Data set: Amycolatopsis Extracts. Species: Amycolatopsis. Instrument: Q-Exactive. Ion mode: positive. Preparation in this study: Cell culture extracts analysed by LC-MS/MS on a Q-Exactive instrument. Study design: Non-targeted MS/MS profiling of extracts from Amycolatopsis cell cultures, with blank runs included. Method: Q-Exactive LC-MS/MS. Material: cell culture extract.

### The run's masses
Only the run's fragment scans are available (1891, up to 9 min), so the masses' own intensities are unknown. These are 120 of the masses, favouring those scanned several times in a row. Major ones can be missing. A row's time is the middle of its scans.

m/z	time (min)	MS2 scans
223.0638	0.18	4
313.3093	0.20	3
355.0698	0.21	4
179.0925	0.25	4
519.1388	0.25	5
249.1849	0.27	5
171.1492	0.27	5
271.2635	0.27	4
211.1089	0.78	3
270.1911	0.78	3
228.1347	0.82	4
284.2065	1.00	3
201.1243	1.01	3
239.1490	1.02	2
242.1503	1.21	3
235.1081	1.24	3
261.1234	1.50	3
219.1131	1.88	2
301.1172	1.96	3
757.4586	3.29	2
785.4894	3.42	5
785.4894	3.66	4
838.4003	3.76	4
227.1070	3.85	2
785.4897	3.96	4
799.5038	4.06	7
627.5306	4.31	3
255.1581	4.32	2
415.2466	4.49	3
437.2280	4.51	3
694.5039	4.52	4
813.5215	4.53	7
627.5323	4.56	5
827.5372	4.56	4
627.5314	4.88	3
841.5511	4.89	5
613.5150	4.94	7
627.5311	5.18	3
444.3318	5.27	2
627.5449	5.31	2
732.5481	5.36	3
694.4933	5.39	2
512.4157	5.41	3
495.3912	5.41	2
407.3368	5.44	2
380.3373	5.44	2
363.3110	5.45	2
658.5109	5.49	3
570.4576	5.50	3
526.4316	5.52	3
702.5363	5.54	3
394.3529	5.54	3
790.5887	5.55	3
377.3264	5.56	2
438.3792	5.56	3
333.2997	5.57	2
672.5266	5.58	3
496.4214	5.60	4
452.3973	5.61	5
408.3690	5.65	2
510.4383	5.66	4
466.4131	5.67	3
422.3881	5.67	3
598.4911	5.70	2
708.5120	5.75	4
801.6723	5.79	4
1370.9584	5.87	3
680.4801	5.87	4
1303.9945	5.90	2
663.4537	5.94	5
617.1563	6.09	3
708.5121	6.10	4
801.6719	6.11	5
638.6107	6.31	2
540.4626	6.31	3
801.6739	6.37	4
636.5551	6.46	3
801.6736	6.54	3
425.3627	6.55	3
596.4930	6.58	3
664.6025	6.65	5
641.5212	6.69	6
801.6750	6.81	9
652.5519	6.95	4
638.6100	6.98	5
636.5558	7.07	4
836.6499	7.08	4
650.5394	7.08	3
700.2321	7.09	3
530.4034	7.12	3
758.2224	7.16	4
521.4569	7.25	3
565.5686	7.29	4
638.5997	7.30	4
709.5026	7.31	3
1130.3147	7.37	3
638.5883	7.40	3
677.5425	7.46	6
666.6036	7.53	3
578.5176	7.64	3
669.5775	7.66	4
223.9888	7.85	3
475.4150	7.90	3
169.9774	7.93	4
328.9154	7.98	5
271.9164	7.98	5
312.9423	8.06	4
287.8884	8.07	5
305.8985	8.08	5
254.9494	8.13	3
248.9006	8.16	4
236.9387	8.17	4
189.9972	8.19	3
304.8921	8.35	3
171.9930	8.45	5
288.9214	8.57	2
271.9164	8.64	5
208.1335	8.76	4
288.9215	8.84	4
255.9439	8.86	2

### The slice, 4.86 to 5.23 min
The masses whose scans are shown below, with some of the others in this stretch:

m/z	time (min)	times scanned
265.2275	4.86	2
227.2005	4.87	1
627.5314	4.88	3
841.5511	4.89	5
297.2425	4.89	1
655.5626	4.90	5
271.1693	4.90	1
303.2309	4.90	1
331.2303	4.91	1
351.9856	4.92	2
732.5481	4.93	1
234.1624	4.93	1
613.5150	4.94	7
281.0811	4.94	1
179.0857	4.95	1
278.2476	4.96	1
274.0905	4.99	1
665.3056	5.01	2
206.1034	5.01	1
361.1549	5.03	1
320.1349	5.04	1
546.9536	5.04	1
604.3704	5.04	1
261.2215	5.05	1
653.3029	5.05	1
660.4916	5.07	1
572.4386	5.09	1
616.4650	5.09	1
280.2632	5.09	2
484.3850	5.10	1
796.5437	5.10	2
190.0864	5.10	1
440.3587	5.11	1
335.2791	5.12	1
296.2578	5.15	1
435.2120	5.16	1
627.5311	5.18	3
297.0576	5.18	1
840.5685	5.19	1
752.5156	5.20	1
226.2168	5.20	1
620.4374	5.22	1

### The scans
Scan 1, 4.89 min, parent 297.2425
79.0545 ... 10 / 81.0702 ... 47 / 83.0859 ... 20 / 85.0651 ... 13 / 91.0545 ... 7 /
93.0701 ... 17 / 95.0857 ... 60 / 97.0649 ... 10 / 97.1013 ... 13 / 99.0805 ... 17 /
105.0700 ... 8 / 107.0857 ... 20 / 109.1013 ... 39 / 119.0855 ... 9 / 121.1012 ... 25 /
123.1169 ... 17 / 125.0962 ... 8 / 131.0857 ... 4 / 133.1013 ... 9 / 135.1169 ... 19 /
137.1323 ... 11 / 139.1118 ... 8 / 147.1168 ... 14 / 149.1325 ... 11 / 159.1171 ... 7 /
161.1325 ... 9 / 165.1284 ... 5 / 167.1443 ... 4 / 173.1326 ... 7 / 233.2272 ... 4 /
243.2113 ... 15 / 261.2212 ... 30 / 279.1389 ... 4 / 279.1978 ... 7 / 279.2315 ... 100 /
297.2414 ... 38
The ion is C18H33O3+. Estimated probability 1.00.
Fragment ions: m/z 79.0545 C6H7+; m/z 81.0702 C6H9+; m/z 83.0859 C6H11+; m/z 85.0651 C5H9O+; m/z 91.0545 C7H7+; m/z 93.0701 C7H9+; m/z 95.0857 C7H11+; m/z 97.0649 C6H9O+; m/z 97.1013 C7H13+; m/z 99.0805 C6H11O+; m/z 105.0700 C8H9+; m/z 107.0857 C8H11+; m/z 109.1013 C8H13+; m/z 119.0855 C9H11+; m/z 121.1012 C9H13+; m/z 123.1169 C9H15+; m/z 125.0962 C8H13O+; m/z 131.0857 C10H11+; m/z 133.1013 C10H13+; m/z 135.1169 C10H15+; m/z 137.1323 C10H17+; m/z 139.1118 C9H15O+; m/z 147.1168 C11H15+; m/z 149.1325 C11H17+; m/z 159.1171 C12H15+; m/z 161.1325 C12H17+; m/z 165.1284 C11H17O+; m/z 233.2272 C17H29+ (loss of CH2O2 + H2O); m/z 243.2113 C18H27+ (loss of 3 H2O); m/z 261.2212 C18H29O+ (loss of 2 H2O); m/z 279.2315 C18H31O2+ (loss of H2O); m/z 297.2414 C18H33O3+ (precursor)

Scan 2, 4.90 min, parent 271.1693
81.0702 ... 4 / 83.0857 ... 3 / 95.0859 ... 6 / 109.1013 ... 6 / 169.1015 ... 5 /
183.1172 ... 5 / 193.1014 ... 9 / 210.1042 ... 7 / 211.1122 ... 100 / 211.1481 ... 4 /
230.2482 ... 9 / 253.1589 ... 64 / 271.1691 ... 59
The ion is C18H23O2+. Estimated probability 1.00.
Fragment ions: m/z 81.0702 C6H9+; m/z 95.0859 C7H11+; m/z 109.1013 C8H13+; m/z 169.1015 C13H13+; m/z 183.1172 C14H15+ (loss of C4H8O2); m/z 193.1014 C15H13+; m/z 211.1122 C15H15O+ (loss of C3H8O); m/z 253.1589 C18H21O+ (loss of H2O); m/z 271.1691 C18H23O2+ (precursor)

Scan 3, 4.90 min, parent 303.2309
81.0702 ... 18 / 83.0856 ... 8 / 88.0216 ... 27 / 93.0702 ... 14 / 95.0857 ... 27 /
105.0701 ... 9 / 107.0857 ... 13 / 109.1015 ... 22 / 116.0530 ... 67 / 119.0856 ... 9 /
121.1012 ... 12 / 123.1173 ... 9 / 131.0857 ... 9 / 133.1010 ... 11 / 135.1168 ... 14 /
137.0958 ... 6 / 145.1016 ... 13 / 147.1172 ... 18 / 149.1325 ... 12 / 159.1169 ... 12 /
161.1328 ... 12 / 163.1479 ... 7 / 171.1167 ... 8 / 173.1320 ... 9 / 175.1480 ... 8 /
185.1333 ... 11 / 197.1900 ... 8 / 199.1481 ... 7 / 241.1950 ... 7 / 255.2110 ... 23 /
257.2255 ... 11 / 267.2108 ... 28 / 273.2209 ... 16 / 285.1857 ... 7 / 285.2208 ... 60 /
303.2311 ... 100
The ion is C20H31O2+. Estimated probability 0.97.
Fragment ions: m/z 81.0702 C6H9+; m/z 83.0856 C6H11+; m/z 93.0702 C7H9+; m/z 95.0857 C7H11+; m/z 105.0701 C8H9+; m/z 107.0857 C8H11+; m/z 109.1015 C8H13+; m/z 119.0856 C9H11+; m/z 121.1012 C9H13+; m/z 123.1173 C9H15+; m/z 131.0857 C10H11+; m/z 133.1010 C10H13+; m/z 135.1168 C10H15+; m/z 137.0958 C9H13O+; m/z 145.1016 C11H13+; m/z 147.1172 C11H15+; m/z 149.1325 C11H17+; m/z 159.1169 C12H15+; m/z 161.1328 C12H17+; m/z 163.1479 C12H19+; m/z 171.1167 C13H15+; m/z 173.1320 C13H17+; m/z 175.1480 C13H19+; m/z 185.1333 C14H17+; m/z 197.1900 C13H25O+; m/z 199.1481 C15H19+; m/z 241.1950 C18H25+ (loss of C2H6O2); m/z 255.2110 C19H27+ (loss of CH4O2); m/z 257.2255 C19H29+ (loss of CH2O2); m/z 267.2108 C20H27+ (loss of 2 H2O); m/z 273.2209 C19H29O+ (loss of CH2O); m/z 285.2208 C20H29O+ (loss of H2O); m/z 303.2311 C20H31O2+ (precursor)

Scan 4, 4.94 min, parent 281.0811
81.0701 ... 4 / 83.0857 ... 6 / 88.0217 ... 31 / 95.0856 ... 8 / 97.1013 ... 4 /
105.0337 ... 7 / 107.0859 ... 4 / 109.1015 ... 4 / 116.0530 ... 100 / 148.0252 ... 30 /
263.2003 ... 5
C10H21N2OS3+; most likely C10H20N2OS3 as [M+H]+. No structure assigned. Estimated probability 0.94.
Structure candidates for C10H20N2OS3 [M+H]+, most likely first: S-(diethylcarbamothioylsulfanyl) N,N-diethylcarbamothioate, CCN(CC)C(=O)SSC(=S)N(CC)CC 0.27; none of these 0.73
Fragment ions: m/z 81.0701 C6H9+; m/z 83.0857 C6H11+; m/z 88.0217 C3H6NS+; m/z 95.0856 C7H11+; m/z 105.0337 C7H5O+; m/z 107.0859 C8H11+; m/z 116.0530 C5H10NS+; m/z 148.0252 C5H10NS2+

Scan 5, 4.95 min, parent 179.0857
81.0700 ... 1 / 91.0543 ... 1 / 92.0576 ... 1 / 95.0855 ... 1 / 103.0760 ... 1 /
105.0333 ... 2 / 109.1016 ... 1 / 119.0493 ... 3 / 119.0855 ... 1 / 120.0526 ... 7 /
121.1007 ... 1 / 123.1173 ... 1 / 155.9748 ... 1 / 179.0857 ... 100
Small ions: 103.0760 C5H11O2+.

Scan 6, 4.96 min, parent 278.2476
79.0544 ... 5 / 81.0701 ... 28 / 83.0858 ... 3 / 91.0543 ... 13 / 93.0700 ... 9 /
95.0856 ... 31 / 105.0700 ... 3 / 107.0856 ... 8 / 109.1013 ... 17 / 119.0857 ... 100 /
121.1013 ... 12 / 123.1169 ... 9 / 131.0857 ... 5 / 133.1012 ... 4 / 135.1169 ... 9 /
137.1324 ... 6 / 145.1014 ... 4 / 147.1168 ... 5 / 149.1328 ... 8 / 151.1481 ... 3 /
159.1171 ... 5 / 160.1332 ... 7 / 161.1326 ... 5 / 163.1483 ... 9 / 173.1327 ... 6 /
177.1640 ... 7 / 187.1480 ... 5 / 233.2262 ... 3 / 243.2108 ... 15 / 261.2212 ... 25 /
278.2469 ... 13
The ion is C18H32NO+. Estimated probability 0.94.
Fragment ions: m/z 79.0544 C6H7+; m/z 81.0701 C6H9+; m/z 91.0543 C7H7+; m/z 93.0700 C7H9+; m/z 95.0856 C7H11+; m/z 107.0856 C8H11+; m/z 109.1013 C8H13+; m/z 119.0857 C9H11+; m/z 121.1013 C9H13+; m/z 123.1169 C9H15+; m/z 131.0857 C10H11+; m/z 135.1169 C10H15+; m/z 137.1324 C10H17+; m/z 145.1014 C11H13+; m/z 147.1168 C11H15+; m/z 149.1328 C11H17+; m/z 161.1326 C12H17+; m/z 163.1483 C12H19+; m/z 177.1640 C13H21+; m/z 243.2108 C18H27+ (loss of H2O + NH3); m/z 261.2212 C18H29O+ (loss of NH3); m/z 278.2469 C18H32NO+ (precursor)

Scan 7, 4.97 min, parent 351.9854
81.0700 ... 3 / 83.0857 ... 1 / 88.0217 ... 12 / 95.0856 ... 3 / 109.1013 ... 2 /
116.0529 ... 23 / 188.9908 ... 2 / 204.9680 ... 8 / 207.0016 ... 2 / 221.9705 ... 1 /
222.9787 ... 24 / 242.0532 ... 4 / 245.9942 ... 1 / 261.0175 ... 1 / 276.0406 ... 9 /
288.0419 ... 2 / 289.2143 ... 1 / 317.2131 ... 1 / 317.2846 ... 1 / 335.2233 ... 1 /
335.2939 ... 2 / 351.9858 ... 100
Small ions: 109.1013 C8H13+, 95.0856 C7H11+, 81.0700 C6H9+.

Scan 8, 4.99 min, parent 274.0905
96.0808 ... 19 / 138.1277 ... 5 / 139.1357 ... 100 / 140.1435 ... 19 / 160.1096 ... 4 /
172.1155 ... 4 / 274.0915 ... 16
The ion is C10H21NNaO2S2+. This ion alone may not settle the call. Estimated probability 0.92.
Fragment ions: m/z 96.0808 C6H10N+; m/z 138.1277 C9H16N+; m/z 140.1435 C9H18N+; m/z 172.1155 C9H18NS+; m/z 274.0915 C10H21NNaO2S2+ (precursor)

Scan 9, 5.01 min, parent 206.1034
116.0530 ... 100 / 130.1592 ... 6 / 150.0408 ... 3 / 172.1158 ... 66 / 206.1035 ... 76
The ion is C9H20NS2+. Estimated probability 1.00.
Fragment ions: m/z 116.0530 C5H10NS+ (loss of C4H10S); m/z 130.1592 C8H20N+ (loss of CS2); m/z 172.1158 C9H18NS+ (loss of H2S); m/z 206.1035 C9H20NS2+ (precursor)

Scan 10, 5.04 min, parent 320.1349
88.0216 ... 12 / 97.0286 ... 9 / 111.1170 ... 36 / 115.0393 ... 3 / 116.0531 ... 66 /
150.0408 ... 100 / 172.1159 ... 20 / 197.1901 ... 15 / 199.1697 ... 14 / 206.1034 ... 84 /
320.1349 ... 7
Formula candidates: C14H26NO3S2+ 0.84. The first would be C14H25NO3S2 as [M+H]+. Assuming C14H26NO3S2+: assigned product ions: 206.1034 C9H20NS2+, 199.1697 C12H23O2+, 197.1901 C13H25O+, 172.1159 C9H18NS+, 150.0408 C5H12NS2+, 116.0531 C5H10NS+, 111.1170 C8H15+, 97.0286 C5H5O2+, 88.0216 C3H6NS+.

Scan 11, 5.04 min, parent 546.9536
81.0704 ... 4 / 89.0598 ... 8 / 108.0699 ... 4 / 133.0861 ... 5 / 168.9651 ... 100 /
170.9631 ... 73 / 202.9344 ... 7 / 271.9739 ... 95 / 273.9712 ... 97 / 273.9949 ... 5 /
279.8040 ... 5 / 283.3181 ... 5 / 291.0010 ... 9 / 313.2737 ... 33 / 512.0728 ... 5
Reads as inorganic or metal-containing ion. Estimated probability 0.80.

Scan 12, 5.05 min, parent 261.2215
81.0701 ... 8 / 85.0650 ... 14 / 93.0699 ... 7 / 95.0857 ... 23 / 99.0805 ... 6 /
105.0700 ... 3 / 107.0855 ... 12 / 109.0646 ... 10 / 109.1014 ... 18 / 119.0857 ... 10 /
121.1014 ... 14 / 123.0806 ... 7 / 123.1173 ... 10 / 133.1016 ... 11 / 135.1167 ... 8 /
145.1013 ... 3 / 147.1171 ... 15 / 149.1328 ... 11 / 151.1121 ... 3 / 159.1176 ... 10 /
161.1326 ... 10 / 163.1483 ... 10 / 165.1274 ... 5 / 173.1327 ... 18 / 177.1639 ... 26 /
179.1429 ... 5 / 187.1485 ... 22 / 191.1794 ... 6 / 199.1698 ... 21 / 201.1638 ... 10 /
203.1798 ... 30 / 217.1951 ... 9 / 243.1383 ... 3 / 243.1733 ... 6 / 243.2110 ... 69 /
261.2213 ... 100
The ion is C18H29O+. Estimated probability 1.00.
Fragment ions: m/z 81.0701 C6H9+; m/z 85.0650 C5H9O+; m/z 93.0699 C7H9+; m/z 95.0857 C7H11+; m/z 99.0805 C6H11O+; m/z 105.0700 C8H9+; m/z 107.0855 C8H11+; m/z 109.0646 C7H9O+; m/z 109.1014 C8H13+; m/z 119.0857 C9H11+; m/z 121.1014 C9H13+; m/z 123.0806 C8H11O+; m/z 123.1173 C9H15+; m/z 133.1016 C10H13+; m/z 135.1167 C10H15+; m/z 145.1013 C11H13+; m/z 147.1171 C11H15+; m/z 149.1328 C11H17+; m/z 151.1121 C10H15O+; m/z 159.1176 C12H15+; m/z 161.1326 C12H17+; m/z 163.1483 C12H19+ (loss of C6H10O); m/z 165.1274 C11H17O+ (loss of C7H12); m/z 173.1327 C13H17+ (loss of C5H12O); m/z 177.1639 C13H21+ (loss of C5H8O); m/z 179.1429 C12H19O+ (loss of C6H10); m/z 187.1485 C14H19+ (loss of C4H10O); m/z 191.1794 C14H23+ (loss of C4H6O); m/z 201.1638 C15H21+ (loss of C3H8O); m/z 203.1798 C15H23+ (loss of C3H6O); m/z 217.1951 C16H25+ (loss of C2H4O); m/z 243.2110 C18H27+ (loss of H2O); m/z 261.2213 C18H29O+ (precursor)

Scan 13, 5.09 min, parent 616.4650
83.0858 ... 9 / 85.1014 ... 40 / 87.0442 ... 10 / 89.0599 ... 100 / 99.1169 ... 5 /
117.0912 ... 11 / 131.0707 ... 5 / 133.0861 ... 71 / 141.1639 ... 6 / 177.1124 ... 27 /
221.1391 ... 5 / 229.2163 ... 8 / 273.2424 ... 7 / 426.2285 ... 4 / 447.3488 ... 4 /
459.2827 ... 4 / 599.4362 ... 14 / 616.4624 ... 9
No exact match. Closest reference: Polidocanol, CCCCCCCCCCCCOCCOCCOCCOCCOCCOCCOCCOCCOCCO ([M+NH4]+ 600.4681), shifted by +15.9949 (+O). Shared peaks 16, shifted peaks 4. Likely C30H62O11, observed as [M+NH4]+. Probably an extra oxygen (hydroxylated or oxidized form); the site is not known. The link is tentative.
Fragment ions: m/z 83.0858 C6H11+; m/z 85.1014 C6H13+; m/z 87.0442 C4H7O2+; m/z 89.0599 C4H9O2+; m/z 99.1169 C7H15+; m/z 117.0912 C6H13O2+; m/z 131.0707 C6H11O3+; m/z 133.0861 C6H13O3+; m/z 177.1124 C8H17O4+; m/z 221.1391 C10H21O5+; m/z 229.2163 C14H29O2+; m/z 273.2424 C16H33O3+; m/z 599.4362 C30H63O11+ (loss of NH3); m/z 616.4624 C30H66NO11+ (precursor)

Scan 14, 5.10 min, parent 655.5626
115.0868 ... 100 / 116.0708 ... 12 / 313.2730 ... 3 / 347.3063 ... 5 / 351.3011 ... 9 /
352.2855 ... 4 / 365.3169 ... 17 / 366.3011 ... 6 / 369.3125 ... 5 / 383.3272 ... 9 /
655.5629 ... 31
C38H75N2O6+; most likely C38H74N2O6 as [M+H]+. No structure assigned. Estimated probability 0.98.
Structure candidates for C38H74N2O6 [M+H]+, most likely first: CC(C)CCCCCCCCCCCC(CC(=O)NC(CCCN)C(=O)O)OC(=O)CC(O)CCCCCCCCCCC(C)C (in silico) 0.09; CC(C)CCCCCCCCCCCC(O)CC(=O)NC(CCCNC(=O)CC(O)CCCCCCCCCCC(C)C)C(=O)O (in silico) 0.03; none of these 0.88
Fragment ions: m/z 115.0868 C5H11N2O+; m/z 116.0708 C5H10NO2+; m/z 347.3063 C22H39N2O+; m/z 351.3011 C21H39N2O2+; m/z 365.3169 C22H41N2O2+; m/z 366.3011 C22H40NO3+; m/z 369.3125 C21H41N2O3+; m/z 383.3272 C22H43N2O3+; m/z 655.5629 C38H75N2O6+ (precursor)

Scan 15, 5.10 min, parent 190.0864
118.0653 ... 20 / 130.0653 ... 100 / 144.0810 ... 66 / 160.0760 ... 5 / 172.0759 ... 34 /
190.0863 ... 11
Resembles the [M+H]+ spectrum of Indolelactic acid (O=C(O)C(O)Cc1c[nH]c2ccccc12, m/z 206.0812); the precursor differs by -O. 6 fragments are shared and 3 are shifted. That gives C11H11NO2 ([M+H]+). The link is tentative.
Fragment ions: m/z 118.0653 C8H8N+ (loss of C3H4O2); m/z 130.0653 C9H8N+ (loss of C2H4O2); m/z 144.0810 C10H10N+ (loss of CH2O2); m/z 160.0760 C10H10NO+ (loss of CH2O); m/z 172.0759 C11H10NO+ (loss of H2O); m/z 190.0863 C11H12NO2+ (precursor)

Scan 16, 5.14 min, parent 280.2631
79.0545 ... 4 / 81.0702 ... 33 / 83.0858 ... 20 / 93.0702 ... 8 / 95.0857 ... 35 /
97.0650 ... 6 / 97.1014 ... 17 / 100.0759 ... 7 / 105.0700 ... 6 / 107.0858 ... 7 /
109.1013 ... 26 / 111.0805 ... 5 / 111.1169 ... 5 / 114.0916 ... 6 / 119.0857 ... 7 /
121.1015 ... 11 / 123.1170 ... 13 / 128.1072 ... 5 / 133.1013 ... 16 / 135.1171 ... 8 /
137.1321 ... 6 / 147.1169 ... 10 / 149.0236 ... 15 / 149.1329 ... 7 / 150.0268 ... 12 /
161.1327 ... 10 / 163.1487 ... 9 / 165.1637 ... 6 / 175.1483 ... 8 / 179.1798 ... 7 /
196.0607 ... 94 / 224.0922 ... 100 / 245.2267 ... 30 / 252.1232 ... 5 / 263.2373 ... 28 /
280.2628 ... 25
Ion formula probably C18H34NO+. Possibly formed in the source. Estimated probability 0.86.
Fragment ions: m/z 79.0545 C6H7+; m/z 81.0702 C6H9+; m/z 83.0858 C6H11+; m/z 93.0702 C7H9+; m/z 95.0857 C7H11+; m/z 97.0650 C6H9O+; m/z 97.1014 C7H13+; m/z 100.0759 C5H10NO+; m/z 105.0700 C8H9+; m/z 107.0858 C8H11+; m/z 109.1013 C8H13+; m/z 111.0805 C7H11O+; m/z 111.1169 C8H15+; m/z 114.0916 C6H12NO+; m/z 119.0857 C9H11+; m/z 121.1015 C9H13+; m/z 123.1170 C9H15+; m/z 128.1072 C7H14NO+; m/z 133.1013 C10H13+; m/z 135.1171 C10H15+; m/z 137.1321 C10H17+; m/z 147.1169 C11H15+; m/z 149.1329 C11H17+; m/z 163.1487 C12H19+; m/z 165.1637 C12H21+; m/z 179.1798 C13H23+; m/z 245.2267 C18H29+ (loss of H2O + NH3); m/z 263.2373 C18H31O+ (loss of NH3); m/z 280.2628 C18H34NO+ (precursor)

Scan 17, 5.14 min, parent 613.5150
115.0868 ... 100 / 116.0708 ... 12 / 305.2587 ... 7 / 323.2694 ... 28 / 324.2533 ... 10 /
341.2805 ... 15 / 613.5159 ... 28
C35H69N2O6+; most likely C35H68N2O6 as [M+H]+. No structure assigned. Estimated probability 0.99. Class: Carboxylic acids and derivatives.
Structure candidates for C35H68N2O6 [M+H]+, most likely first: CCCCCCCCCCCCCC(O)CC(=O)OC(CCCCCCCCCCC)CC(=O)NC(CCCN)C(=O)O (in silico) 0.20; none of these 0.80
Fragment ions: m/z 115.0868 C5H11N2O+; m/z 116.0708 C5H10NO2+; m/z 305.2587 C19H33N2O+; m/z 323.2694 C19H35N2O2+; m/z 324.2533 C19H34NO3+; m/z 341.2805 C19H37N2O3+; m/z 613.5159 C35H69N2O6+ (precursor)

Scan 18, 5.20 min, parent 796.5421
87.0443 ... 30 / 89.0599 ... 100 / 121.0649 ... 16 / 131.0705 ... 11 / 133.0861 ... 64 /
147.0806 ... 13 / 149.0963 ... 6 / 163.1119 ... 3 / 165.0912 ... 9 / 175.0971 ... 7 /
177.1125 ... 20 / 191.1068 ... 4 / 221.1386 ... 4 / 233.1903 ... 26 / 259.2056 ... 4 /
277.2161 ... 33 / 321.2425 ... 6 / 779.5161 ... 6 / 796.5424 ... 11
C40H78NO14+; most likely C40H74O14 as [M+NH4]+. No structure assigned. Estimated probability 0.97.
Structure candidates for C40H74O14 [M+NH4]+, most likely first: Triton X-100.13, CC(C)(C)CC(C)(C)c1ccc(OCCOCCOCCOCCOCCOCCOCCOCCOCCOCCOCCOCCOCCO)cc1 0.48; CCCCCCCCc1ccc(OCCOCCOCCOCCOCCOCCOCCOCCOCCOCCOCCOCCOCCO)cc1 0.15; none of these 0.37
Fragment ions: m/z 87.0443 C4H7O2+; m/z 89.0599 C4H9O2+; m/z 121.0649 C8H9O+; m/z 131.0705 C6H11O3+; m/z 133.0861 C6H13O3+; m/z 147.0806 C10H11O+; m/z 149.0963 C10H13O+; m/z 165.0912 C10H13O2+; m/z 175.0971 C8H15O4+; m/z 177.1125 C8H17O4+; m/z 233.1903 C16H25O+; m/z 277.2161 C18H29O2+; m/z 321.2425 C20H33O3+; m/z 779.5161 C40H75O14+ (loss of NH3); m/z 796.5424 C40H78NO14+ (precursor)

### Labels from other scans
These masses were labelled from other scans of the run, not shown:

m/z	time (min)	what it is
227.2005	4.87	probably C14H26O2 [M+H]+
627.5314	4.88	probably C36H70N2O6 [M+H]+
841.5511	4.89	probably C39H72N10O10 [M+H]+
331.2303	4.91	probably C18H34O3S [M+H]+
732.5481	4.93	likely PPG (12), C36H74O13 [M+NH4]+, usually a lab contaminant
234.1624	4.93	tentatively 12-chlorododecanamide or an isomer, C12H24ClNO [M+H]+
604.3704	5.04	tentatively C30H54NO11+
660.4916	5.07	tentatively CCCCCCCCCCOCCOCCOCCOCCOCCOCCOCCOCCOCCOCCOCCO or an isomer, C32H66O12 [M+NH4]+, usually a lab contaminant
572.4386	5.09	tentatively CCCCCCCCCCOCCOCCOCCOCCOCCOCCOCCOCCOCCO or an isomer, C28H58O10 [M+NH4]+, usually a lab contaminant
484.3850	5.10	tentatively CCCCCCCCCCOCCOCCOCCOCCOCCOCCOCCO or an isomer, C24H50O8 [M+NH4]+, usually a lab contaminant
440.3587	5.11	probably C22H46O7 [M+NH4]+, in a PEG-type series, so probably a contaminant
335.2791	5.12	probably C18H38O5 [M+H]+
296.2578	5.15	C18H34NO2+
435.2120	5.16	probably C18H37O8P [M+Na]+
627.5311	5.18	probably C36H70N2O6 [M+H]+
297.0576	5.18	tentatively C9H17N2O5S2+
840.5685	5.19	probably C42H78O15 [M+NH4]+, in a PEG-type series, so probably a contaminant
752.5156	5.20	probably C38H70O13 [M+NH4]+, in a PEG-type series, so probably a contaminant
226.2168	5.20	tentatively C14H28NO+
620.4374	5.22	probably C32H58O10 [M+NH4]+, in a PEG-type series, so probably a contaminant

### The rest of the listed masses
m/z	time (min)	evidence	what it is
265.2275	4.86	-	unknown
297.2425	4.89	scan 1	C18H33O3+
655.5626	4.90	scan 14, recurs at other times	probably C38H74N2O6 [M+H]+ (perhaps background, or a peak's tail)
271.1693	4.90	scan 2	C18H23O2+
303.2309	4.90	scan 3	C20H31O2+
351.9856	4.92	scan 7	unknown
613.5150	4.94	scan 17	probably C35H68N2O6 [M+H]+
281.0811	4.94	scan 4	probably C10H20N2OS3 [M+H]+
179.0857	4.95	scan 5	unknown
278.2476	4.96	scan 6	C18H32NO+
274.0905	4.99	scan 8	probably C10H21NNaO2S2+
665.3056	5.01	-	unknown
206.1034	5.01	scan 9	C9H20NS2+
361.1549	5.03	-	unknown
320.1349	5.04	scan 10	unknown
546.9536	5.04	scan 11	probably an inorganic or metal-containing ion
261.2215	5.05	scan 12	C18H29O+
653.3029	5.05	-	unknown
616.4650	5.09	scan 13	probably C30H62O11 [M+NH4]+, in a PEG-type series, so probably a contaminant
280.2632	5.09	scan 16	tentatively C18H34NO+
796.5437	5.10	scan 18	probably C40H74O14 [M+NH4]+, in a PEG-type series, so probably a contaminant
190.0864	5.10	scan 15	probably C11H11NO2 [M+H]+